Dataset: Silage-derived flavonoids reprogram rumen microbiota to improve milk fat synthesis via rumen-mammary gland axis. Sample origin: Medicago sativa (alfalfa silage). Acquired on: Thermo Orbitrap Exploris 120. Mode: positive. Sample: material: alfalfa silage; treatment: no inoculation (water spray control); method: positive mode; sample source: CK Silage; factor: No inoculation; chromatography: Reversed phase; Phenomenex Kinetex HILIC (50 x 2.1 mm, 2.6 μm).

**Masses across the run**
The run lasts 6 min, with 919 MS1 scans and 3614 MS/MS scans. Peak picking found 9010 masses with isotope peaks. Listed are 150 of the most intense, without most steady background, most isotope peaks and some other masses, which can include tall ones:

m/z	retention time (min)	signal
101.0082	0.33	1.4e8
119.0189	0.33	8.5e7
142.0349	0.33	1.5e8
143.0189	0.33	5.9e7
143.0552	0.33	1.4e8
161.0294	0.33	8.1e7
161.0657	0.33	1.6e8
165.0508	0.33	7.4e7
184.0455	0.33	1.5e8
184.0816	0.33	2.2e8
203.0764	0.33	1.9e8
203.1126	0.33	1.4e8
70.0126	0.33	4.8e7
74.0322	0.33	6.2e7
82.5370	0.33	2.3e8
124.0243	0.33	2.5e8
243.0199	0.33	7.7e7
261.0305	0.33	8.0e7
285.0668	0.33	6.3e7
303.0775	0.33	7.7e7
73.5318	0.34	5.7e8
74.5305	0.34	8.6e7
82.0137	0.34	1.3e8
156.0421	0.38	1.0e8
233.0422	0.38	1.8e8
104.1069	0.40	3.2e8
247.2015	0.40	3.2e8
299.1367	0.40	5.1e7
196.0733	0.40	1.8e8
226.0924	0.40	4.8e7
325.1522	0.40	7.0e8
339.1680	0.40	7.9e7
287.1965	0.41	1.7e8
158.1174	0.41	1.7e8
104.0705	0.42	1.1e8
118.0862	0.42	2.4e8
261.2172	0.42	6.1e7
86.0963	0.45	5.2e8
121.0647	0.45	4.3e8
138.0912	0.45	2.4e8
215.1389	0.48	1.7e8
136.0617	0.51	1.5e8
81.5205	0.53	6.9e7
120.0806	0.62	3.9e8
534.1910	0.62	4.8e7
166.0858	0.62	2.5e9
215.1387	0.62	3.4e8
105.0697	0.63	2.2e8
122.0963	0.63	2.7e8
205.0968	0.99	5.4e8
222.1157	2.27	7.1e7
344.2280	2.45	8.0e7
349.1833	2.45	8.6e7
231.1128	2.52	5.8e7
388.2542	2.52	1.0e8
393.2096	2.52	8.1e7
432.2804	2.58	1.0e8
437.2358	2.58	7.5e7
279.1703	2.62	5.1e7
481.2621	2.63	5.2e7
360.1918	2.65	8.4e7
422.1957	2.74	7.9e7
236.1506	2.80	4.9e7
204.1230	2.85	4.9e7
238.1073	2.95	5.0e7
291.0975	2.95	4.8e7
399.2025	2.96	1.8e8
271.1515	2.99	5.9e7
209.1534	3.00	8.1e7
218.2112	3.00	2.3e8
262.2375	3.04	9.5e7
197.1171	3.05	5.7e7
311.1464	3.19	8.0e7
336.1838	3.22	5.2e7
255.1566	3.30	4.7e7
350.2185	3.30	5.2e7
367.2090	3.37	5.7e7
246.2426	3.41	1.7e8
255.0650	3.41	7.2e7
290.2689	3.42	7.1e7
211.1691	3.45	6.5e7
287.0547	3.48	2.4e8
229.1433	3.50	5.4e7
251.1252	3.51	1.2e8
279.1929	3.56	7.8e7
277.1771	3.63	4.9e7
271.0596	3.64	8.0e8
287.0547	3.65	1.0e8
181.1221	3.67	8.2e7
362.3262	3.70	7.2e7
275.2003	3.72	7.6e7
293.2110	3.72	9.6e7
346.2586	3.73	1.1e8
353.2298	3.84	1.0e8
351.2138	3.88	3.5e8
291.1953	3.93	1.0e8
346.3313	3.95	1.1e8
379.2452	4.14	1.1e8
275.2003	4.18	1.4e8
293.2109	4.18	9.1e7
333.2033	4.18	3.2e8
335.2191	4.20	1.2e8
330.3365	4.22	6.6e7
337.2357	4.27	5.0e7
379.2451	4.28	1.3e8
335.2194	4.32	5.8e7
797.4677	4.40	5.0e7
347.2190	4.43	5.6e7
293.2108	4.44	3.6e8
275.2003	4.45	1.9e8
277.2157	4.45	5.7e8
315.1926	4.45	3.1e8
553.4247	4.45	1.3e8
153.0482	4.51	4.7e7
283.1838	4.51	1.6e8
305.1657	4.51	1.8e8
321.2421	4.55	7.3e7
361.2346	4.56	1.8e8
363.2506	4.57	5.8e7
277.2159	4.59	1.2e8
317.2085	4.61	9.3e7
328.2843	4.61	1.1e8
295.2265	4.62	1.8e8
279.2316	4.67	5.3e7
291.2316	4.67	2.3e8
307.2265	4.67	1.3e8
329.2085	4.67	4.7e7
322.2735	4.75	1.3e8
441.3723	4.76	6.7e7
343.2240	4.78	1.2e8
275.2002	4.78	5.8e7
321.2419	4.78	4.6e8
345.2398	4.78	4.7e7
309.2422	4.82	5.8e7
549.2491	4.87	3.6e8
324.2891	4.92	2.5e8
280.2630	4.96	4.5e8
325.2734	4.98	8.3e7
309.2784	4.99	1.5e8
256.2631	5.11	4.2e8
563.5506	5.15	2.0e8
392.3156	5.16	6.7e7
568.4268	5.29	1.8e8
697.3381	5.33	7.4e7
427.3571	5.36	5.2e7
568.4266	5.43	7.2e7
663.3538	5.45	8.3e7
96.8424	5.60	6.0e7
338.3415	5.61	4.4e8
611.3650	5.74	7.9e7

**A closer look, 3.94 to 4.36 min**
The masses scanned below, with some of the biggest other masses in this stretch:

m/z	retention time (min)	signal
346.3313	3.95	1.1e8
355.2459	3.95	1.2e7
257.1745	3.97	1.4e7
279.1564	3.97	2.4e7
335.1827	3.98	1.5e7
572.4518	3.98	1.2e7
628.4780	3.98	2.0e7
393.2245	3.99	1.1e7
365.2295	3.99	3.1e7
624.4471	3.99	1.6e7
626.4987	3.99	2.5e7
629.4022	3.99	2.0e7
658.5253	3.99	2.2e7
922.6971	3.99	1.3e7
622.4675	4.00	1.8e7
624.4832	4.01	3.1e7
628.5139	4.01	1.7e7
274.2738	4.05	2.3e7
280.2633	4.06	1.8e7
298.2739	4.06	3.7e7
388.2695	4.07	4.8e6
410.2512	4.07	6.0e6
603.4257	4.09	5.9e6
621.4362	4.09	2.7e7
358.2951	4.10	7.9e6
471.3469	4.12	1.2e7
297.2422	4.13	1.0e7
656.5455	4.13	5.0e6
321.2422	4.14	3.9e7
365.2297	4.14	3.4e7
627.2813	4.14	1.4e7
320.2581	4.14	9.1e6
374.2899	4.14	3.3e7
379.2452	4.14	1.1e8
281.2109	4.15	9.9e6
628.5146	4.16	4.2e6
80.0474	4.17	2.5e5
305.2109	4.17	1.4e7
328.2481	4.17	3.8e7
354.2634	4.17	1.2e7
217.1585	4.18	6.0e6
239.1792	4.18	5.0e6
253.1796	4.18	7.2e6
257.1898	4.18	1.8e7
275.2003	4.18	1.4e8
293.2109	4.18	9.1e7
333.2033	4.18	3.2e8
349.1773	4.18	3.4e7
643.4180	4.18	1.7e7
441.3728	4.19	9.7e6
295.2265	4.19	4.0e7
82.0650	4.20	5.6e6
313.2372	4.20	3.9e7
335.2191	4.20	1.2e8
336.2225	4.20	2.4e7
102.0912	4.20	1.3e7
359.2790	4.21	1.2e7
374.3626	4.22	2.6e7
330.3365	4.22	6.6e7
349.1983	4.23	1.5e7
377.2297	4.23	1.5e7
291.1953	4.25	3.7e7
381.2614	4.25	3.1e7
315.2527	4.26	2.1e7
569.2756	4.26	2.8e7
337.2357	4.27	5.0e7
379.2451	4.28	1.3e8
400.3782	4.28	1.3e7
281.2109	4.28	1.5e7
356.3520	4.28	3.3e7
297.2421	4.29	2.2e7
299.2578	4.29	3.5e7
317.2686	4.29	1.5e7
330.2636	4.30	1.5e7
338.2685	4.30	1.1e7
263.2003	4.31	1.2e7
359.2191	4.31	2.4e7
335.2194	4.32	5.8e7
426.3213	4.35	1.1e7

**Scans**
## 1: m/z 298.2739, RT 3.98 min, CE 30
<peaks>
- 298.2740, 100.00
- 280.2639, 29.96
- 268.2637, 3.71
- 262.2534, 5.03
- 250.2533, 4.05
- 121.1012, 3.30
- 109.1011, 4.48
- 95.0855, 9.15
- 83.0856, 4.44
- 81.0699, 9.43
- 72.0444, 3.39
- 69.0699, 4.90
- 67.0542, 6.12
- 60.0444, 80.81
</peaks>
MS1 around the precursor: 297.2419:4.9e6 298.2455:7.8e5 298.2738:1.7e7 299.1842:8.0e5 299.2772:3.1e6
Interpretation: Level 3: related to the [M+H]+ ion of a known compound, CCCCCCCCCCCCCCCC(=O)NCC(C)O, with -CH4 (-16.0313 Da). That gives C18H35NO2 ([M+H]+). The formula is firmer than the structure.
Peak assignments: 60.0444 C2H6NO+; 67.0542 C5H7+; 69.0699 C5H9+; 81.0699 C6H9+; 83.0856 C6H11+; 95.0855 C7H11+; 109.1011 C8H13+ (C10H23NO2 lost); 280.2639 C18H34NO+ (H2O lost); 298.2740 precursor

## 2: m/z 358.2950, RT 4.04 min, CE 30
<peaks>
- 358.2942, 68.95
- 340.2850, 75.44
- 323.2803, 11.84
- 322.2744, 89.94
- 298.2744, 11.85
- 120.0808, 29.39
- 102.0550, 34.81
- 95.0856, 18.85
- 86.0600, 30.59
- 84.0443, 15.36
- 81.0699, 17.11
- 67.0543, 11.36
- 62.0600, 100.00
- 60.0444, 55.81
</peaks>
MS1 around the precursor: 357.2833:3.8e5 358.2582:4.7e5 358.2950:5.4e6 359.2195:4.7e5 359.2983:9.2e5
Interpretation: Composition C20H40NO4+; not identified further. Confidence 0.99.
Peak assignments: 60.0444 C2H6NO+; 62.0600 C2H8NO+; 67.0543 C5H7+; 81.0699 C6H9+; 84.0443 C4H6NO+; 86.0600 C4H8NO+; 95.0856 C7H11+; 102.0550 C4H8NO2+; 120.0808 C8H10N+; 298.2744 C18H36NO2+ (C2H4O2 lost); 322.2744 C20H36NO2+ (2 H2O lost); 340.2850 C20H38NO3+ (H2O lost); 358.2942 precursor

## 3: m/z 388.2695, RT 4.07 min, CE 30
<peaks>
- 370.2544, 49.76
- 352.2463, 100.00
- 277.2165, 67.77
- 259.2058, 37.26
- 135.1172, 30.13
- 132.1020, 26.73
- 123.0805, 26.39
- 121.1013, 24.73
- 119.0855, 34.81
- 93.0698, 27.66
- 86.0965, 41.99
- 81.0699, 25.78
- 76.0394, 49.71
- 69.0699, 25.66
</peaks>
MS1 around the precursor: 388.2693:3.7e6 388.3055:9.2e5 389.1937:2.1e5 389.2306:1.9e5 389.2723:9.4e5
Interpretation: Composition C20H38NO6+; not identified further. This ion alone may not settle the call. Confidence 0.94.
Peak assignments: 69.0699 C5H9+; 81.0699 C6H9+; 93.0698 C7H9+; 119.0855 C9H11+; 121.1013 C9H13+; 123.0805 C8H11O+; 135.1172 C10H15+; 259.2058 C18H27O+; 277.2165 C18H29O2+

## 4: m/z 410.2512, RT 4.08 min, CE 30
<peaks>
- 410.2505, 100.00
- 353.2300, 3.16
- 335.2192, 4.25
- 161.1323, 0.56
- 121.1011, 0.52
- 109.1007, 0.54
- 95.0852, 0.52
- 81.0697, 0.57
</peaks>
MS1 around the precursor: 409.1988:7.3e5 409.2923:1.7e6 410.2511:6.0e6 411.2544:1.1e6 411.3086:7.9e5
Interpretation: Composition C20H37NNaO6+; not identified further. This ion alone may not settle the call. Confidence 0.97.
Peak assignments: 81.0697 C6H9+; 95.0852 C7H11+; 109.1007 C8H13+; 121.1011 C9H13+; 161.1323 C12H17+; 335.2192 C18H32NaO4+ (C2H5NO2 lost); 353.2300 C18H34NaO5+ (C2H3NO lost); 410.2505 precursor

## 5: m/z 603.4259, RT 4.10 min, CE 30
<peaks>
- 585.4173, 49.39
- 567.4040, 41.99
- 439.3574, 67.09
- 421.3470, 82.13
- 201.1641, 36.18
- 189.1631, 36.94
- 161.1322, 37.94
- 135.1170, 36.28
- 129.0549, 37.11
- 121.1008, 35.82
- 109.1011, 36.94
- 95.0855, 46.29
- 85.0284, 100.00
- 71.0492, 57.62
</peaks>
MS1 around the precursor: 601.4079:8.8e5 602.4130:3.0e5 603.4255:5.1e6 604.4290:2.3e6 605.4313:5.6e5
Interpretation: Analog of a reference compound (C=C(C(=O)CC(C)C1CCC2(C)C3CCC4C(C)(C(=O)OC5OC(C)C(O)C(O)C5O)C(O)CCC45CC35CCC12C)C(C)C); mass difference -27.9949, -CO. That gives C36H58O7 ([M+H]+). The scaffold is a hypothesis.
Peak assignments: 71.0492 C4H7O+; 85.0284 C4H5O2+; 95.0855 C7H11+; 109.1011 C8H13+; 121.1008 C9H13+; 129.0549 C6H9O3+; 135.1170 C10H15+; 161.1322 C12H17+; 189.1631 C14H21+; 201.1641 C15H21+; 421.3470 C30H45O+ (C6H14O6 lost); 439.3574 C30H47O2+ (C6H12O5 lost); 567.4040 C36H55O5+ (2 H2O lost)

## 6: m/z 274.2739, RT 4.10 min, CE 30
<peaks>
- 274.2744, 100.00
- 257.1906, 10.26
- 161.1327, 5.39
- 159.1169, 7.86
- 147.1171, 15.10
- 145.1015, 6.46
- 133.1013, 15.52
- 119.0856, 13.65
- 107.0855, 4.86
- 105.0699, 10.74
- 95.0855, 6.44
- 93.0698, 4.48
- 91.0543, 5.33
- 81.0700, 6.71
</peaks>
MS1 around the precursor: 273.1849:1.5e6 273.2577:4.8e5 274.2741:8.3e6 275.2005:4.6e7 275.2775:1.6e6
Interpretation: Composition C16H36NO2+; not identified further.

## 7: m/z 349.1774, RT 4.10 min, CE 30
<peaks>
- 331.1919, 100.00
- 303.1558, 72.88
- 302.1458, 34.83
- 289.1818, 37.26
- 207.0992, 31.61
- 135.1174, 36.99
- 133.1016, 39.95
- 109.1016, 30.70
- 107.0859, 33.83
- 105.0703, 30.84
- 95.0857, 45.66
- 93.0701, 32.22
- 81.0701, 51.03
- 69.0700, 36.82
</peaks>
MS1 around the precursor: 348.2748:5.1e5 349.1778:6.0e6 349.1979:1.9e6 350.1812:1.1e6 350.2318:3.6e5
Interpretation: By mass alone: 133.1016 C10H13+, 109.1016 C8H13+, 107.0859 C8H11+, 105.0703 C8H9+, 95.0857 C7H11+, 93.0701 C7H9+, 81.0701 C6H9+, 69.0700 C5H9+.

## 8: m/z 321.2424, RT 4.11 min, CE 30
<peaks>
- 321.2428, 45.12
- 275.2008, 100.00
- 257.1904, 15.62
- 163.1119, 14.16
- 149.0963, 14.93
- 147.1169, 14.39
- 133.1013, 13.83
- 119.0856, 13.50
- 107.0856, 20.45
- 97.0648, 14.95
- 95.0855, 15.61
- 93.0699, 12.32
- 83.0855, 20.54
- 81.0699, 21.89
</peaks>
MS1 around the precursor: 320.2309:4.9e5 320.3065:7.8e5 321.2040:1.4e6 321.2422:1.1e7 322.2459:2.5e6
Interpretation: A weak lead: FA 18:4;O ethyl ester, C20H32O3, [M+H]+. Confidence 0.68.
Peak assignments: 81.0699 C6H9+; 83.0855 C6H11+; 93.0699 C7H9+; 95.0855 C7H11+; 97.0648 C6H9O+; 107.0856 C8H11+; 119.0856 C9H11+; 133.1013 C10H13+ (C10H20O3 lost); 147.1169 C11H15+ (C9H18O3 lost); 149.0963 C10H13O+ (C10H20O2 lost); 163.1119 C11H15O+ (C9H18O2 lost); 257.1904 C18H25O+; 275.2008 C18H27O2+ (C2H6O lost); 321.2428 precursor

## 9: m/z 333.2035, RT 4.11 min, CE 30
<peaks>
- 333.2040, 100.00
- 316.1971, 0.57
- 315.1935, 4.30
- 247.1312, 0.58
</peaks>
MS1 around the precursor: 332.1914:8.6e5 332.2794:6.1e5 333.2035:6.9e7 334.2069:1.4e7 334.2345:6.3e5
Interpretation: Best ion formula, uncertain: C18H30NaO4+. Confidence 0.88.
Peak assignments: 247.1312 C13H20NaO3+ (C5H10O lost); 315.1935 C18H28NaO3+ (H2O lost); 333.2040 precursor

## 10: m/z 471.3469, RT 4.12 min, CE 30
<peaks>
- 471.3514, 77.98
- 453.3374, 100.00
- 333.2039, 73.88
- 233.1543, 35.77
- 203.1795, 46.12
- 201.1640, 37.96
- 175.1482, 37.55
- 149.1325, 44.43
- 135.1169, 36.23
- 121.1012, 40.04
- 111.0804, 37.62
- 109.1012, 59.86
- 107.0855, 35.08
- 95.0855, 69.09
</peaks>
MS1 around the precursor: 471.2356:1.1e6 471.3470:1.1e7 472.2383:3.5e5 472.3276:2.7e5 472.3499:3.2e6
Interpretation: Mass differences fit H2O to 453.3374. By mass alone: 149.1325 C11H17+, 135.1169 C10H15+, 121.1012 C9H13+, 111.0804 C7H11O+, 109.1012 C8H13+, 107.0855 C8H11+, 95.0855 C7H11+.

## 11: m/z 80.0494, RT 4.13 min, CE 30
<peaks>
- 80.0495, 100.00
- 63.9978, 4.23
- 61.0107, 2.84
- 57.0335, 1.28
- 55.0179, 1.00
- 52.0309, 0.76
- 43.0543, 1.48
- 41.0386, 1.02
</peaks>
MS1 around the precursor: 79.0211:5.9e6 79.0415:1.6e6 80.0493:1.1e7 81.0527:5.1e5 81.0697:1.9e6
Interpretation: Best ion formula, uncertain: C5H6N+.

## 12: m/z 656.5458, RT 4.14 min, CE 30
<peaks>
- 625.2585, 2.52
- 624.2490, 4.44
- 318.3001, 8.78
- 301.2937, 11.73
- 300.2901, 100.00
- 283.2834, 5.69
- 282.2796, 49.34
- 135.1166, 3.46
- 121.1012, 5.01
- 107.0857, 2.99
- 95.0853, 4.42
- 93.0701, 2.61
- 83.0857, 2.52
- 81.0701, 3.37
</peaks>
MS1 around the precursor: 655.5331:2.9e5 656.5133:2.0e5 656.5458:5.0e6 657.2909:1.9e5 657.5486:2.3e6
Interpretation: Best ion formula, uncertain: C38H74NO7+. Confidence 0.81.
Peak assignments: 95.0853 C7H11+; 121.1012 C9H13+; 282.2796 C18H36NO+; 300.2901 C18H38NO2+; 318.3001 C18H40NO3+
Chance of each structure for C38H73NO7 [M+H]+: CCCCCCCCCCCCCCC(O)C(O)C(CO)NC(=O)CCCCCCC1C(O)CC(O)C1C=CC(O)CCCCC: 0.19; not listed: 0.81

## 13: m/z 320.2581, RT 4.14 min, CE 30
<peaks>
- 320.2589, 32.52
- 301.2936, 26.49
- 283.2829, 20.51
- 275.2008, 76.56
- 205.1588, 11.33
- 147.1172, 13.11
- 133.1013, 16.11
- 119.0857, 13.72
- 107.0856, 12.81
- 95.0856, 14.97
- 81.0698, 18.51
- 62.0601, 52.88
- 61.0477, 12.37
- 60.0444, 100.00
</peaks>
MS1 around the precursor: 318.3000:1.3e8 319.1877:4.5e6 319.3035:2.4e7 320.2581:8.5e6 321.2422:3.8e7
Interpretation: [M+H]+ of NAE 18:4, C20H33NO2 (rule-based lipid annotation). The chain is known only by its carbons and double bonds.
Peak assignments: 60.0444 C2H6NO+; 62.0601 C2H8NO+; 81.0698 C6H9+; 95.0856 C7H11+; 107.0856 C8H11+; 119.0857 C9H11+; 133.1013 C10H13+ (C10H21NO2 lost); 147.1172 C11H15+ (C9H19NO2 lost); 205.1588 C14H21O+ (C6H13NO lost); 275.2008 C18H27O2+ (C2H7N lost); 320.2589 precursor

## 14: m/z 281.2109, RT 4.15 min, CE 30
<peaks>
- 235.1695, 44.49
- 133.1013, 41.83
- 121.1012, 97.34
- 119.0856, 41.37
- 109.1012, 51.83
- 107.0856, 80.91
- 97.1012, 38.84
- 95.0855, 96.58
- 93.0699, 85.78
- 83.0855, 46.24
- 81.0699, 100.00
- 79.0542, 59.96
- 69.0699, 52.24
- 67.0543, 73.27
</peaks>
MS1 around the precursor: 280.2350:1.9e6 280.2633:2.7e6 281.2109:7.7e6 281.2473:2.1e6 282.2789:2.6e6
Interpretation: Composition C17H29O3+; not identified further. Confidence 1.00.
Peak assignments: 67.0543 C5H7+; 69.0699 C5H9+; 79.0542 C6H7+; 81.0699 C6H9+; 83.0855 C6H11+ (C11H18O3 lost); 93.0699 C7H9+ (C10H20O3 lost); 95.0855 C7H11+ (C10H18O3 lost); 97.1012 C7H13+ (C10H16O3 lost); 107.0856 C8H11+ (C9H18O3 lost); 109.1012 C8H13+ (C9H16O3 lost); 119.0856 C9H11+ (C8H18O3 lost); 121.1012 C9H13+ (C8H16O3 lost); 133.1013 C10H13+ (C7H16O3 lost); 235.1695 C15H23O2+ (C2H6O lost)

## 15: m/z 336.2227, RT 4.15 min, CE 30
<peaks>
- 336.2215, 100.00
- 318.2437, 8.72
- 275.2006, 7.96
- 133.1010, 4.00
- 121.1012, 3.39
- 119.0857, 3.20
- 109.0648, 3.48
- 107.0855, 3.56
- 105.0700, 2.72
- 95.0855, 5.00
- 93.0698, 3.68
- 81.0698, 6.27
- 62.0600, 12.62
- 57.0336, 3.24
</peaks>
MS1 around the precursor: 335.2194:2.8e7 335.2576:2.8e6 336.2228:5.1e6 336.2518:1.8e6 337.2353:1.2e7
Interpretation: Best ion formula, uncertain: C18H32NaO4+. The selected precursor is its M+1 isotope peak. Confidence 0.66.

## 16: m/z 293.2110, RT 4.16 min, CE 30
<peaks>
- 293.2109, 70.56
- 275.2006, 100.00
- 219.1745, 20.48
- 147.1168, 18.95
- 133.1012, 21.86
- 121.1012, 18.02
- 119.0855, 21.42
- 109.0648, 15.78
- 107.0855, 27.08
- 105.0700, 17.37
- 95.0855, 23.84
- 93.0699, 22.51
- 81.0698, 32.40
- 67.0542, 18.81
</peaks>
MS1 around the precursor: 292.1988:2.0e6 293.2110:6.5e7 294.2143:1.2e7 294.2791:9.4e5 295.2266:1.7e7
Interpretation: Elutes with scan 9, and together they fit one molecule, C18H30O4, as [M+Na]+ there and [M+H-H2O]+ here. That would make the ion C18H29O3+.
Peak assignments: 67.0542 C5H7+; 81.0698 C6H9+; 93.0699 C7H9+; 95.0855 C7H11+ (C11H18O3 lost); 105.0700 C8H9+ (C10H20O3 lost); 107.0855 C8H11+ (C10H18O3 lost); 109.0648 C7H9O+ (C11H20O2 lost); 119.0855 C9H11+ (C9H18O3 lost); 121.1012 C9H13+ (C9H16O3 lost); 133.1012 C10H13+ (C8H16O3 lost); 147.1168 C11H15+ (C7H14O3 lost); 219.1745 C15H23O+ (C3H6O2 lost); 275.2006 C18H27O2+ (H2O lost); 293.2109 precursor

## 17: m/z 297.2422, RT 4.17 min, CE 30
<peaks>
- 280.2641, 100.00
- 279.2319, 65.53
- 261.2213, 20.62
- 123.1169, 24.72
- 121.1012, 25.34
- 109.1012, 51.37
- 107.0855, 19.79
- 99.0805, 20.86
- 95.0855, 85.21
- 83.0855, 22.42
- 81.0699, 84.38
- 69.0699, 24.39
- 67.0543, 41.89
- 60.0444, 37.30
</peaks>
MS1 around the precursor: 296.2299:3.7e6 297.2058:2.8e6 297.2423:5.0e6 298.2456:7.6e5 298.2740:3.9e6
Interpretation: Composition C18H33O3+; not identified further. Confidence 1.00.
Peak assignments: 67.0543 C5H7+; 69.0699 C5H9+; 81.0699 C6H9+; 83.0855 C6H11+; 95.0855 C7H11+; 99.0805 C6H11O+ (C12H22O2 lost); 107.0855 C8H11+ (C10H22O3 lost); 109.1012 C8H13+ (C10H20O3 lost); 121.1012 C9H13+ (C9H20O3 lost); 123.1169 C9H15+ (C9H18O3 lost); 261.2213 C18H29O+ (2 H2O lost); 279.2319 C18H31O2+ (H2O lost)

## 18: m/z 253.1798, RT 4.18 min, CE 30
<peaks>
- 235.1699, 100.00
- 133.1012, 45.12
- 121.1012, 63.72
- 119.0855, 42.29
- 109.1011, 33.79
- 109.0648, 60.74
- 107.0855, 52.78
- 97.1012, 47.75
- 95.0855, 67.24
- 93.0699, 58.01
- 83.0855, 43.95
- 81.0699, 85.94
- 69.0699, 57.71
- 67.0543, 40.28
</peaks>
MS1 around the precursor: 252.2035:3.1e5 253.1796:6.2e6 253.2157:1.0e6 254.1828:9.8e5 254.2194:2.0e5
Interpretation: Composition C15H25O3+; not identified further. Confidence 1.00.
Peak assignments: 67.0543 C5H7+ (C10H18O3 lost); 69.0699 C5H9+ (C10H16O3 lost); 81.0699 C6H9+ (C9H16O3 lost); 83.0855 C6H11+ (C9H14O3 lost); 93.0699 C7H9+ (C8H16O3 lost); 95.0855 C7H11+ (C8H14O3 lost); 97.1012 C7H13+ (C8H12O3 lost); 107.0855 C8H11+ (C7H14O3 lost); 109.0648 C7H9O+ (C8H16O2 lost); 109.1011 C8H13+ (C7H12O3 lost); 119.0855 C9H11+ (C6H14O3 lost); 121.1012 C9H13+ (C6H12O3 lost); 133.1012 C10H13+ (C5H12O3 lost); 235.1699 C15H23O2+ (H2O lost)

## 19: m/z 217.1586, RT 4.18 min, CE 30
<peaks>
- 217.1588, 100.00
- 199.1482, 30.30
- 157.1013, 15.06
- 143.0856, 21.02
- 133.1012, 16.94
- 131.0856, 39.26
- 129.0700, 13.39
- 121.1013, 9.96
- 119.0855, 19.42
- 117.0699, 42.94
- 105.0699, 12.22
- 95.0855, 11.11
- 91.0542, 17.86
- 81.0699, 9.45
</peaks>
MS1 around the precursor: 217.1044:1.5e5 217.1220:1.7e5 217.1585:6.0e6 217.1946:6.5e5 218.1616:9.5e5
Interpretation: Composition C15H21O+; not identified further. Confidence 1.00.
Peak assignments: 81.0699 C6H9+ (C9H12O lost); 91.0542 C7H7+ (C8H14O lost); 95.0855 C7H11+ (C8H10O lost); 105.0699 C8H9+ (C7H12O lost); 117.0699 C9H9+ (C6H12O lost); 119.0855 C9H11+ (C6H10O lost); 121.1013 C9H13+ (C6H8O lost); 129.0700 C10H9+ (C5H12O lost); 131.0856 C10H11+ (C5H10O lost); 133.1012 C10H13+ (C5H8O lost); 143.0856 C11H11+ (C4H10O lost); 157.1013 C12H13+ (C3H8O lost); 199.1482 C15H19+ (H2O lost); 217.1588 precursor

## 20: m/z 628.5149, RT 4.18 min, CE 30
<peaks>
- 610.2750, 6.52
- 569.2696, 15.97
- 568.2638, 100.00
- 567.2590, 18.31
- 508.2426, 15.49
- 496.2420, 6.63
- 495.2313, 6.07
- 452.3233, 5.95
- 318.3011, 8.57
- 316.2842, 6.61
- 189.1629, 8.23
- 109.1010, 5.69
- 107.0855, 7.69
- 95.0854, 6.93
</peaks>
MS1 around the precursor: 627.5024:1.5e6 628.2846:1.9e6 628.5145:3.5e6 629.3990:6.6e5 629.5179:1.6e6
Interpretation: By mass alone: 109.1010 C8H13+, 107.0855 C8H11+, 95.0854 C7H11+.

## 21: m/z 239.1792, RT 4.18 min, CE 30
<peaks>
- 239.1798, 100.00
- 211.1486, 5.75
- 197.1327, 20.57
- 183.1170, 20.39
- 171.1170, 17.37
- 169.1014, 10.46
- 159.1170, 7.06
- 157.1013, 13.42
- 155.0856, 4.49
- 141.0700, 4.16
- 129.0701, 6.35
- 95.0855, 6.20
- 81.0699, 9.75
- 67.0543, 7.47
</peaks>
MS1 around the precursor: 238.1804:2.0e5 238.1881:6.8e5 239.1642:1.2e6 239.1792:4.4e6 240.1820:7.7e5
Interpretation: Composition C18H23+; not identified further. Confidence 0.96.
Peak assignments: 67.0543 C5H7+ (C13H16 lost); 81.0699 C6H9+ (C12H14 lost); 95.0855 C7H11+ (C11H12 lost); 129.0701 C10H9+ (C8H14 lost); 141.0700 C11H9+ (C7H14 lost); 155.0856 C12H11+ (C6H12 lost); 157.1013 C12H13+ (C6H10 lost); 159.1170 C12H15+ (C6H8 lost); 169.1014 C13H13+ (C5H10 lost); 171.1170 C13H15+ (C5H8 lost); 183.1170 C14H15+ (C4H8 lost); 197.1327 C15H17+ (C3H6 lost); 211.1486 C16H19+ (C2H4 lost); 239.1798 precursor

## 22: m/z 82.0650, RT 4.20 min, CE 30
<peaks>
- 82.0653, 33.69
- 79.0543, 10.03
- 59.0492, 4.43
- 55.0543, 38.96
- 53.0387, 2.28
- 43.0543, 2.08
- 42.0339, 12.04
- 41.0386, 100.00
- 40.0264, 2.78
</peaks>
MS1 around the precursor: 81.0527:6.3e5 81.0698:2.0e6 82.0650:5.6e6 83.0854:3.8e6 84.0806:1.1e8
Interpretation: Composition C5H8N+; not identified further. Confidence 0.99.
Peak assignments: 41.0386 C3H5+ (C2H3N lost); 42.0339 C2H4N+ (C3H4 lost); 55.0543 C4H7+ (HCN lost); 82.0653 precursor

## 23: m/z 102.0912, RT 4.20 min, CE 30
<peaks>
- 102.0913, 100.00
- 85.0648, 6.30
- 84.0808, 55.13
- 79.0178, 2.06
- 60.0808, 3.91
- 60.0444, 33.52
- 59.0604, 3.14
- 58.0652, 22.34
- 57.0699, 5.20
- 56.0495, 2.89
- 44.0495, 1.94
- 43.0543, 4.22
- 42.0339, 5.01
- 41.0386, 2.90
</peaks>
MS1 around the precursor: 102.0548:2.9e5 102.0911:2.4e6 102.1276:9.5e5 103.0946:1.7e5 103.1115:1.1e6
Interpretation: Composition C5H12NO+; not identified further. Confidence 1.00.
Peak assignments: 41.0386 C3H5+ (C2H7NO lost); 42.0339 C2H4N+ (C3H8O lost); 43.0543 C3H7+ (C2H5NO lost); 56.0495 C3H6N+ (C2H6O lost); 57.0699 C4H9+ (CH3NO lost); 58.0652 C3H8N+ (C2H4O lost); 60.0444 C2H6NO+ (C3H6 lost); 60.0808 C3H10N+ (C2H2O lost); 84.0808 C5H10N+ (H2O lost); 85.0648 C5H9O+ (NH3 lost); 102.0913 precursor

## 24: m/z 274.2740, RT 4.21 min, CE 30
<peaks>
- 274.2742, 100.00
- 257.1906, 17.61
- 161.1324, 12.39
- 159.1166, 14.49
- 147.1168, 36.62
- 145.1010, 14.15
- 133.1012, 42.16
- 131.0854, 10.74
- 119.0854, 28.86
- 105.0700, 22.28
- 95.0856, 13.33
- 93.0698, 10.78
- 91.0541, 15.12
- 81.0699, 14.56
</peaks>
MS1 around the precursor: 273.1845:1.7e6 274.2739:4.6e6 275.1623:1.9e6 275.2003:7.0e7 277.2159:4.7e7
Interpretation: Likely formula C16H32O2 ([M+NH4]+, ion C16H36NO2+).

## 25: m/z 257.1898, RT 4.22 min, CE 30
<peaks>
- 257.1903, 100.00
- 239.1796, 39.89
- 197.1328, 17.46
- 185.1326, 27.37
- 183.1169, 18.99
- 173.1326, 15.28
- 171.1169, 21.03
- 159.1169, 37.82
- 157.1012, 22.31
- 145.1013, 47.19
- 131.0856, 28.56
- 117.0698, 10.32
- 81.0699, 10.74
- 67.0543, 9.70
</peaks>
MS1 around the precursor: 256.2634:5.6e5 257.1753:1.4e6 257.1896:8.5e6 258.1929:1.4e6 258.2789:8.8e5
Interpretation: Composition C18H25O+; not identified further. Confidence 1.00.
Peak assignments: 67.0543 C5H7+ (C13H18O lost); 81.0699 C6H9+ (C12H16O lost); 117.0698 C9H9+ (C9H16O lost); 131.0856 C10H11+ (C8H14O lost); 145.1013 C11H13+ (C7H12O lost); 157.1012 C12H13+ (C6H12O lost); 159.1169 C12H15+ (C6H10O lost); 171.1169 C13H15+ (C5H10O lost); 173.1326 C13H17+ (C5H8O lost); 183.1169 C14H15+ (C4H10O lost); 185.1326 C14H17+ (C4H8O lost); 197.1328 C15H17+ (C3H8O lost); 239.1796 C18H23+ (H2O lost); 257.1903 precursor

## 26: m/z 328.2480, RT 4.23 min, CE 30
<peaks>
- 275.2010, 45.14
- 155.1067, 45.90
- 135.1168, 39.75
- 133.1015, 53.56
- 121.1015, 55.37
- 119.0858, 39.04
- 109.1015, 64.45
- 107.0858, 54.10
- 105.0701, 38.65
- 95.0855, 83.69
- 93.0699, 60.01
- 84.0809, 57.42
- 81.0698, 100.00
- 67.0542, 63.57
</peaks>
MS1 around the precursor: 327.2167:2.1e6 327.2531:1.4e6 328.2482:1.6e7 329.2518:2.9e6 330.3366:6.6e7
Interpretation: Comes out with scan 9, and together they fit one molecule, C18H30O4, as [M+Na]+ there and [M+NH4]+ here. So this ion is probably C18H34NO4+.
Peak assignments: 67.0542 C5H7+; 81.0698 C6H9+; 93.0699 C7H9+; 95.0855 C7H11+; 105.0701 C8H9+; 107.0858 C8H11+; 109.1015 C8H13+; 119.0858 C9H11+; 121.1015 C9H13+; 133.1015 C10H13+; 135.1168 C10H15+ (C8H19NO4 lost); 155.1067 C9H15O2+ (C9H19NO2 lost); 275.2010 C18H27O2+ (2 H2O + NH3 lost)

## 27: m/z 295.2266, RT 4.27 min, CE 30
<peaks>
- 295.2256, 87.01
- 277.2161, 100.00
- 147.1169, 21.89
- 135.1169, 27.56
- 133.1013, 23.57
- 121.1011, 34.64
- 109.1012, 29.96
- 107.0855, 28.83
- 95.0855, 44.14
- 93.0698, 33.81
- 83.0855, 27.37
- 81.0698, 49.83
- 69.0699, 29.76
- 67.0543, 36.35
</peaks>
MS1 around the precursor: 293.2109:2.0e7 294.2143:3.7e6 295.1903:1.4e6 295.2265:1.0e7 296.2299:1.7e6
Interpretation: Composition C18H31O3+; not identified further. Confidence 1.00.
Peak assignments: 67.0543 C5H7+; 69.0699 C5H9+; 81.0698 C6H9+; 83.0855 C6H11+; 93.0698 C7H9+; 95.0855 C7H11+; 107.0855 C8H11+ (C10H20O3 lost); 109.1012 C8H13+ (C10H18O3 lost); 121.1011 C9H13+ (C9H18O3 lost); 133.1013 C10H13+ (C8H18O3 lost); 135.1169 C10H15+ (C8H16O3 lost); 147.1169 C11H15+ (C7H16O3 lost); 277.2161 C18H29O2+ (H2O lost); 295.2256 precursor

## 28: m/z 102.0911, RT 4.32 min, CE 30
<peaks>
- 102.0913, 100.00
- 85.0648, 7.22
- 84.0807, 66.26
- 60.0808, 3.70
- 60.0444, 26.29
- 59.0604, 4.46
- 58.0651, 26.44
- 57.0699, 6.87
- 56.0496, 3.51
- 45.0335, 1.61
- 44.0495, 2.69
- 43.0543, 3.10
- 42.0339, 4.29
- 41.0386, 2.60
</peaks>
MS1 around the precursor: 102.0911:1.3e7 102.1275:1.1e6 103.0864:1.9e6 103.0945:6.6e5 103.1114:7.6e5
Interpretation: Composition C5H12NO+; not identified further. Confidence 1.00.
Peak assignments: 42.0339 C2H4N+ (C3H8O lost); 43.0543 C3H7+ (C2H5NO lost); 44.0495 C2H6N+ (C3H6O lost); 56.0496 C3H6N+ (C2H6O lost); 57.0699 C4H9+ (CH3NO lost); 58.0651 C3H8N+ (C2H4O lost); 60.0444 C2H6NO+ (C3H6 lost); 60.0808 C3H10N+ (C2H2O lost); 84.0807 C5H10N+ (H2O lost); 85.0648 C5H9O+ (NH3 lost); 102.0913 precursor

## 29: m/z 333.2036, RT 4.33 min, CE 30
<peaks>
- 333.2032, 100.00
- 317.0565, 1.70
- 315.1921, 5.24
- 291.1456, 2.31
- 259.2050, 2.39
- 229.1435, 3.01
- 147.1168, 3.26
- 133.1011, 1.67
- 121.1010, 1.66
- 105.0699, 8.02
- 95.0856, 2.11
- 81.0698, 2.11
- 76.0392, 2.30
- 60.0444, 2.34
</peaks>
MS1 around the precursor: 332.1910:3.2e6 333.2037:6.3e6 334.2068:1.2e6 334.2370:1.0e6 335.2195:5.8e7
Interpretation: Composition C18H30NaO4+; not identified further. This ion alone may not settle the call. Confidence 0.93.
Peak assignments: 81.0698 C6H9+; 95.0856 C7H11+; 105.0699 C8H9+; 121.1010 C9H13+; 133.1011 C10H13+; 147.1168 C11H15+ (C7H15NaO4 lost); 229.1435 C12H21O4+ (C6H9Na lost); 259.2050 C18H27O+; 315.1921 C18H28NaO3+ (H2O lost); 333.2032 precursor

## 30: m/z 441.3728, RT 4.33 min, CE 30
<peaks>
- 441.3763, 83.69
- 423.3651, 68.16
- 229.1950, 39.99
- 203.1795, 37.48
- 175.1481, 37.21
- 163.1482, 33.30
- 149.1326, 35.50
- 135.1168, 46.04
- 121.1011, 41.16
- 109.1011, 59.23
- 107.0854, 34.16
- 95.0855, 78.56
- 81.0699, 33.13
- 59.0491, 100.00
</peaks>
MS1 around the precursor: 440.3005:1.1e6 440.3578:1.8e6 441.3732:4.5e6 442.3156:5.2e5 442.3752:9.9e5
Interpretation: By mass alone: 163.1482 C12H19+, 149.1326 C11H17+, 135.1168 C10H15+, 121.1011 C9H13+, 109.1011 C8H13+, 107.0854 C8H11+, 95.0855 C7H11+, 81.0699 C6H9+, 59.0491 C3H7O+.

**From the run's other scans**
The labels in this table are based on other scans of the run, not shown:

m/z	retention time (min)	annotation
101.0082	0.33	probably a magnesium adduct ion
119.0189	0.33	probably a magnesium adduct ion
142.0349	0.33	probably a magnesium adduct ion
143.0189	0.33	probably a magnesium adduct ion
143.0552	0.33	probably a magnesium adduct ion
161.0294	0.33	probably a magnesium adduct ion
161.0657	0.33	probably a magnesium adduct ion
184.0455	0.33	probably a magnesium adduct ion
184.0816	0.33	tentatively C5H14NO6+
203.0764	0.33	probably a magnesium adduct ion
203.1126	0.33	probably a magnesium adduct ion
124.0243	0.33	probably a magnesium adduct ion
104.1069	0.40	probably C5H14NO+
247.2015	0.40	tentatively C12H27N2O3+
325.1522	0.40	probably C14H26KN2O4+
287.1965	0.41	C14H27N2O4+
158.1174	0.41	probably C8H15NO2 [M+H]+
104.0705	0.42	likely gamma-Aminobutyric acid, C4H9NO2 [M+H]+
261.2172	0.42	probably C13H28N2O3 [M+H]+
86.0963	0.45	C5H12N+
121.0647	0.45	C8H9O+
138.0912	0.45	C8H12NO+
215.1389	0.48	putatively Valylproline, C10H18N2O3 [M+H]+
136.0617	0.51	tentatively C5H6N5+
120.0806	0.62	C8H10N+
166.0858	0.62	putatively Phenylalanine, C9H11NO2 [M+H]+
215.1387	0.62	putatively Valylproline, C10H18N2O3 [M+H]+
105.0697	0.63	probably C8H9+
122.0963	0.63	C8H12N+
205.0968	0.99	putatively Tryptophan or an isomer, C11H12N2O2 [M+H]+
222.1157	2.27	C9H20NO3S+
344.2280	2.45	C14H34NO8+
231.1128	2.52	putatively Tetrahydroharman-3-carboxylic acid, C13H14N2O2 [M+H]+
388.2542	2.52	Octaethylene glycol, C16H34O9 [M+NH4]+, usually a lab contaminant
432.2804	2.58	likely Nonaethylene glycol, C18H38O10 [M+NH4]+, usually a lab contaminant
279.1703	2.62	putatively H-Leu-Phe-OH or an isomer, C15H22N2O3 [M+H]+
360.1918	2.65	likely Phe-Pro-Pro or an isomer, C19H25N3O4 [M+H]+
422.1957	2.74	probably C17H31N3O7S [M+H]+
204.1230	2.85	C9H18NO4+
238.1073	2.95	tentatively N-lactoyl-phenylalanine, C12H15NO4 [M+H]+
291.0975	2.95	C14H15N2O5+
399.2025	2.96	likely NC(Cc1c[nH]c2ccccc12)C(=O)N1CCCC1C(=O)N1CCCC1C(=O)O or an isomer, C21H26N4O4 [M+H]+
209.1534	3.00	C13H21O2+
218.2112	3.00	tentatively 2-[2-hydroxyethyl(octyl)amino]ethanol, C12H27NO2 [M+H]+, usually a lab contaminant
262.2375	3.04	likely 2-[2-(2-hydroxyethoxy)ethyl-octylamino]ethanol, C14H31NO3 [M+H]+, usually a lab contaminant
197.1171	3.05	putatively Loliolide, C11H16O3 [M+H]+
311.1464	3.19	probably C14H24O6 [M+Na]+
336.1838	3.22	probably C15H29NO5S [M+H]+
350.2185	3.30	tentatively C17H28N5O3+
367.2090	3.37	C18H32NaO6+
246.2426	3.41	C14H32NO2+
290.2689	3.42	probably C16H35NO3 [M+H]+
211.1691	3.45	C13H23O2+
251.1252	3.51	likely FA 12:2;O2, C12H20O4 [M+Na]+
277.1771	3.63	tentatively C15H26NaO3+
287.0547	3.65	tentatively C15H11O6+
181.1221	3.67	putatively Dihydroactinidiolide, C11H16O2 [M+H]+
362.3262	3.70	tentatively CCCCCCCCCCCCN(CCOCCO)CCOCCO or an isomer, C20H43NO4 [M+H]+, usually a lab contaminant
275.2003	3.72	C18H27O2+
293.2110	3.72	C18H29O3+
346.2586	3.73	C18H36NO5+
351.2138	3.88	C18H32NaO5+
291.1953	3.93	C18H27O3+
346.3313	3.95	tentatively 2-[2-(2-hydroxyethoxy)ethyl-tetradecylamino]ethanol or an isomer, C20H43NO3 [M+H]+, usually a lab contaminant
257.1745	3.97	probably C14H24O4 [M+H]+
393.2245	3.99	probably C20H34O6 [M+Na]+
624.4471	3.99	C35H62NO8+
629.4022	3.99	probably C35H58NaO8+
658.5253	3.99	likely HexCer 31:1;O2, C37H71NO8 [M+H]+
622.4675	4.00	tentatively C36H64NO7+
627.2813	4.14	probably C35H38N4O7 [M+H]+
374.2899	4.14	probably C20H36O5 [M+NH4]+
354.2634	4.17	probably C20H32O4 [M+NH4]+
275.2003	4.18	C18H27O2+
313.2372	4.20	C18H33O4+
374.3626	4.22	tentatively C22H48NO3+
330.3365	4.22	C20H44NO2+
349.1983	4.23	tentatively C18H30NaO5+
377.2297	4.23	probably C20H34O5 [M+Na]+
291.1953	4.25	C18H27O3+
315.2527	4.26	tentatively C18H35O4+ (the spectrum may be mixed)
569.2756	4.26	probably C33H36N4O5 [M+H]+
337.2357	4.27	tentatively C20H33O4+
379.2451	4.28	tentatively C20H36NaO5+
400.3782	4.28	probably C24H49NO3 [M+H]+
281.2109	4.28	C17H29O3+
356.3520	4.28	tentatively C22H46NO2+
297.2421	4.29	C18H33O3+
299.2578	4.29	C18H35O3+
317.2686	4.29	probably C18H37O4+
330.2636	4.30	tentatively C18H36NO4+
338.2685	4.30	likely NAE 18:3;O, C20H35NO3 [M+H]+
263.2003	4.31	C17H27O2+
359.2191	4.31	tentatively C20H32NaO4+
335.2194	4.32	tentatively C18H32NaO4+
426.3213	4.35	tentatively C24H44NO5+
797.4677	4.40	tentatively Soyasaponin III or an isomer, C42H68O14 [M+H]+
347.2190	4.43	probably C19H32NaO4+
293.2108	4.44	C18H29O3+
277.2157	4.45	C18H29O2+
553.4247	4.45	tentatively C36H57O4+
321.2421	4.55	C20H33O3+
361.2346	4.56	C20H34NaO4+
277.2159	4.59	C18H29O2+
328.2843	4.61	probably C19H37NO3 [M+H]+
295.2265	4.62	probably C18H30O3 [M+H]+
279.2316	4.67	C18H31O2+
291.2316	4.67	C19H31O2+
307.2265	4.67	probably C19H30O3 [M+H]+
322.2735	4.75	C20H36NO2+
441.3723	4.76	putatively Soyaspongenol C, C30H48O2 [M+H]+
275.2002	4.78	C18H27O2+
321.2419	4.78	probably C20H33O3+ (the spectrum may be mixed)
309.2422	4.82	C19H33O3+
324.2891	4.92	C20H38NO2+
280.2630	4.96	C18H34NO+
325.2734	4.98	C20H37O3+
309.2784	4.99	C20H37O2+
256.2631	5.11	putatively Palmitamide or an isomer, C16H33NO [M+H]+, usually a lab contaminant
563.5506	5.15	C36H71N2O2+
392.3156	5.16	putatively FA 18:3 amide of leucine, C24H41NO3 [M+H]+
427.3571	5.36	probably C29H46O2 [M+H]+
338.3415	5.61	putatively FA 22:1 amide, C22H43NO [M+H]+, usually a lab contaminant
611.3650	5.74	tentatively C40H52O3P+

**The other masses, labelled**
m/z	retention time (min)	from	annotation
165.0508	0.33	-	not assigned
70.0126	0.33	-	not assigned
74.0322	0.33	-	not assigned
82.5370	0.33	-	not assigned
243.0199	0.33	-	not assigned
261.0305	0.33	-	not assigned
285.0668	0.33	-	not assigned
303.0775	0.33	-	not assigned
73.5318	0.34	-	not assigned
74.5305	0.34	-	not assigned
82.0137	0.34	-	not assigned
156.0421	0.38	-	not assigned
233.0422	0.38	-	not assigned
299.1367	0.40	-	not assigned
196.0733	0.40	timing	probably [M+K]+ of the molecule that gives 158.1174 (C8H15NO2)
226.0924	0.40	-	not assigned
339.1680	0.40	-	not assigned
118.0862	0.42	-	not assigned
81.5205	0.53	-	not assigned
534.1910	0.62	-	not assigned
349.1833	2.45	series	likely an ethoxylated polymer, in a series with steps of C2H4O
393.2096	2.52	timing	probably [M+Na]+ of the molecule that gives 388.2542 (Octaethylene glycol), usually a lab contaminant
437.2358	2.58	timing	probably [M+Na]+ of the molecule that gives 432.2804 (likely Nonaethylene glycol), usually a lab contaminant
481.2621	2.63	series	likely an ethoxylated polymer, in a series with steps of C2H4O
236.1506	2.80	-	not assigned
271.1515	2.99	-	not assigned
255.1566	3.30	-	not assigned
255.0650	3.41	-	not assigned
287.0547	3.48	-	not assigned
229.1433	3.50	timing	probably [M+H]+ of the molecule that gives 251.1252 (likely FA 12:2;O2)
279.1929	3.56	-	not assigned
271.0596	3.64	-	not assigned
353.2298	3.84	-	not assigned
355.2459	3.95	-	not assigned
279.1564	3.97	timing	probably [M+Na]+ of the molecule that gives 257.1745 (C14H24O4)
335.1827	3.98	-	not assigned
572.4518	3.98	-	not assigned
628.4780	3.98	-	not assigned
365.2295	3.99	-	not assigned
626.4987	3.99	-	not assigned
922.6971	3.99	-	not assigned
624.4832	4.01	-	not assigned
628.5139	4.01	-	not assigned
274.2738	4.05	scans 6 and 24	probably C16H32O2 [M+NH4]+
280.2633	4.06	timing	probably [M+H-H2O]+ of the molecule that gives 298.2739 (C18H35NO2)
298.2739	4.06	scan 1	probably C18H35NO2 [M+H]+
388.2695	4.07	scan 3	probably C20H38NO6+
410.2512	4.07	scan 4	probably C20H37NNaO6+
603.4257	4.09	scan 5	probably C36H58O7 [M+H]+
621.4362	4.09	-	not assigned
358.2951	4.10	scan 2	C20H40NO4+
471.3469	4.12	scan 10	not assigned
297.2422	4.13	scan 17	C18H33O3+
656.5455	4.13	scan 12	tentatively C38H74NO7+
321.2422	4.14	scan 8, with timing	tentatively FA 18:4;O ethyl ester, C20H32O3 [M+H]+, though it may just be [M+H-2H2O]+ of the molecule that gives 374.2899 (C20H36O5)
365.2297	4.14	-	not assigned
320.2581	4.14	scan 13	NAE 18:4, C20H33NO2 [M+H]+
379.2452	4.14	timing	probably [M+Na]+ of the molecule that gives 374.2899 (C20H36O5)
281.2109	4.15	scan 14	C17H29O3+
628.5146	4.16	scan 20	not assigned
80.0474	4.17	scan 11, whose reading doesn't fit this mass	not assigned
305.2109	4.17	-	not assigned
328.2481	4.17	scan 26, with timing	probably [M+NH4]+ of the molecule that gives 333.2033 (tentatively C18H30O4)
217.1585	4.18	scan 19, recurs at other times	C15H21O+ (perhaps background, or a peak's tail)
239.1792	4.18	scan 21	C18H23+
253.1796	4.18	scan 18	C15H25O3+
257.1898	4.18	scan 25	C18H25O+
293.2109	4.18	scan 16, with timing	probably [M+H-H2O]+ of the molecule that gives 333.2033 (tentatively C18H30O4)
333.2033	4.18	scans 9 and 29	tentatively C18H30NaO4+, which with 328.2481, 349.1773, 293.2109 and 643.4180 fits [M+Na]+ of C18H30O4
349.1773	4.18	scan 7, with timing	probably [M+K]+ of the molecule that gives 333.2033 (tentatively C18H30O4)
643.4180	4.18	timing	probably [2M+Na]+ of the molecule that gives 333.2033 (tentatively C18H30O4)
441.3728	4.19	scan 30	not assigned
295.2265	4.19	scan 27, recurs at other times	C18H31O3+ (perhaps background, or a peak's tail)
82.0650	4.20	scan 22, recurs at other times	C5H8N+ (perhaps background, or a peak's tail)
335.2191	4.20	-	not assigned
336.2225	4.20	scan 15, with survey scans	probably an isotope peak of 335.2191
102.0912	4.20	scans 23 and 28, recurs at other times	C5H12NO+ (perhaps background, or a peak's tail)
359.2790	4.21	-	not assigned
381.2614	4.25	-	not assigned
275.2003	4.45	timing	probably [M+H-H2O]+ of the molecule that gives 293.2108 (C18H28O3)
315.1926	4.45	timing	probably [M+Na]+ of the molecule that gives 293.2108 (C18H28O3)
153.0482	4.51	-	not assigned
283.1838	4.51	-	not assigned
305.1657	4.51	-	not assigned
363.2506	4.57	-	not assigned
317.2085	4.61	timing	probably [M+Na]+ of the molecule that gives 295.2265 (C18H30O3)
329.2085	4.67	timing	probably [M+Na]+ of the molecule that gives 307.2265 (C19H30O3)
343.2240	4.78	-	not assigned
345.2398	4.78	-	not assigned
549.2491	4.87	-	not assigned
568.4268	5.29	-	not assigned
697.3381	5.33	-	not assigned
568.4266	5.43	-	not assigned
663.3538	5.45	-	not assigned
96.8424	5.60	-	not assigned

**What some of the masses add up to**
- At 0.41 min, 2 masses probably come from one molecule, C8H15NO2: 158.1174 [M+H]+ and 196.0733 [M+K]+.
- At 2.52 min, 2 masses probably come from one molecule, Octaethylene glycol (C16H34O9), usually a lab contaminant: 388.2542 [M+NH4]+ and 393.2096 [M+Na]+.
- At 2.58 min, 2 masses probably come from one molecule, likely Nonaethylene glycol (C18H38O10), usually a lab contaminant: 432.2804 [M+NH4]+ and 437.2358 [M+Na]+.
- At 3.51 min, 2 masses probably come from one molecule, likely FA 12:2;O2 (C12H20O4): 251.1252 [M+Na]+ and 229.1433 [M+H]+.
- At 3.97 min, 2 masses probably come from one molecule, C14H24O4: 257.1745 [M+H]+ and 279.1564 [M+Na]+.
- At 4.06 min, 2 masses probably come from one molecule, C18H35NO2: 298.2739 [M+H]+ and 280.2633 [M+H-H2O]+.
- At 4.14 min, 2 masses probably come from one molecule, C20H36O5: 374.2899 [M+NH4]+ and 379.2452 [M+Na]+.
- At 4.18 min, 5 masses probably come from one molecule, C18H30O4: 333.2033 [M+Na]+, 328.2481 [M+NH4]+, 349.1773 [M+K]+, 293.2109 [M+H-H2O]+ and 643.4180 [2M+Na]+.
- At 4.44 min, 3 masses probably come from one molecule, C18H28O3: 293.2108 [M+H]+, 315.1926 [M+Na]+ and 275.2003 [M+H-H2O]+.
- At 4.62 min, 2 masses probably come from one molecule, C18H30O3: 295.2265 [M+H]+ and 317.2085 [M+Na]+.
- At 4.67 min, 2 masses probably come from one molecule, C19H30O3: 307.2265 [M+H]+ and 329.2085 [M+Na]+.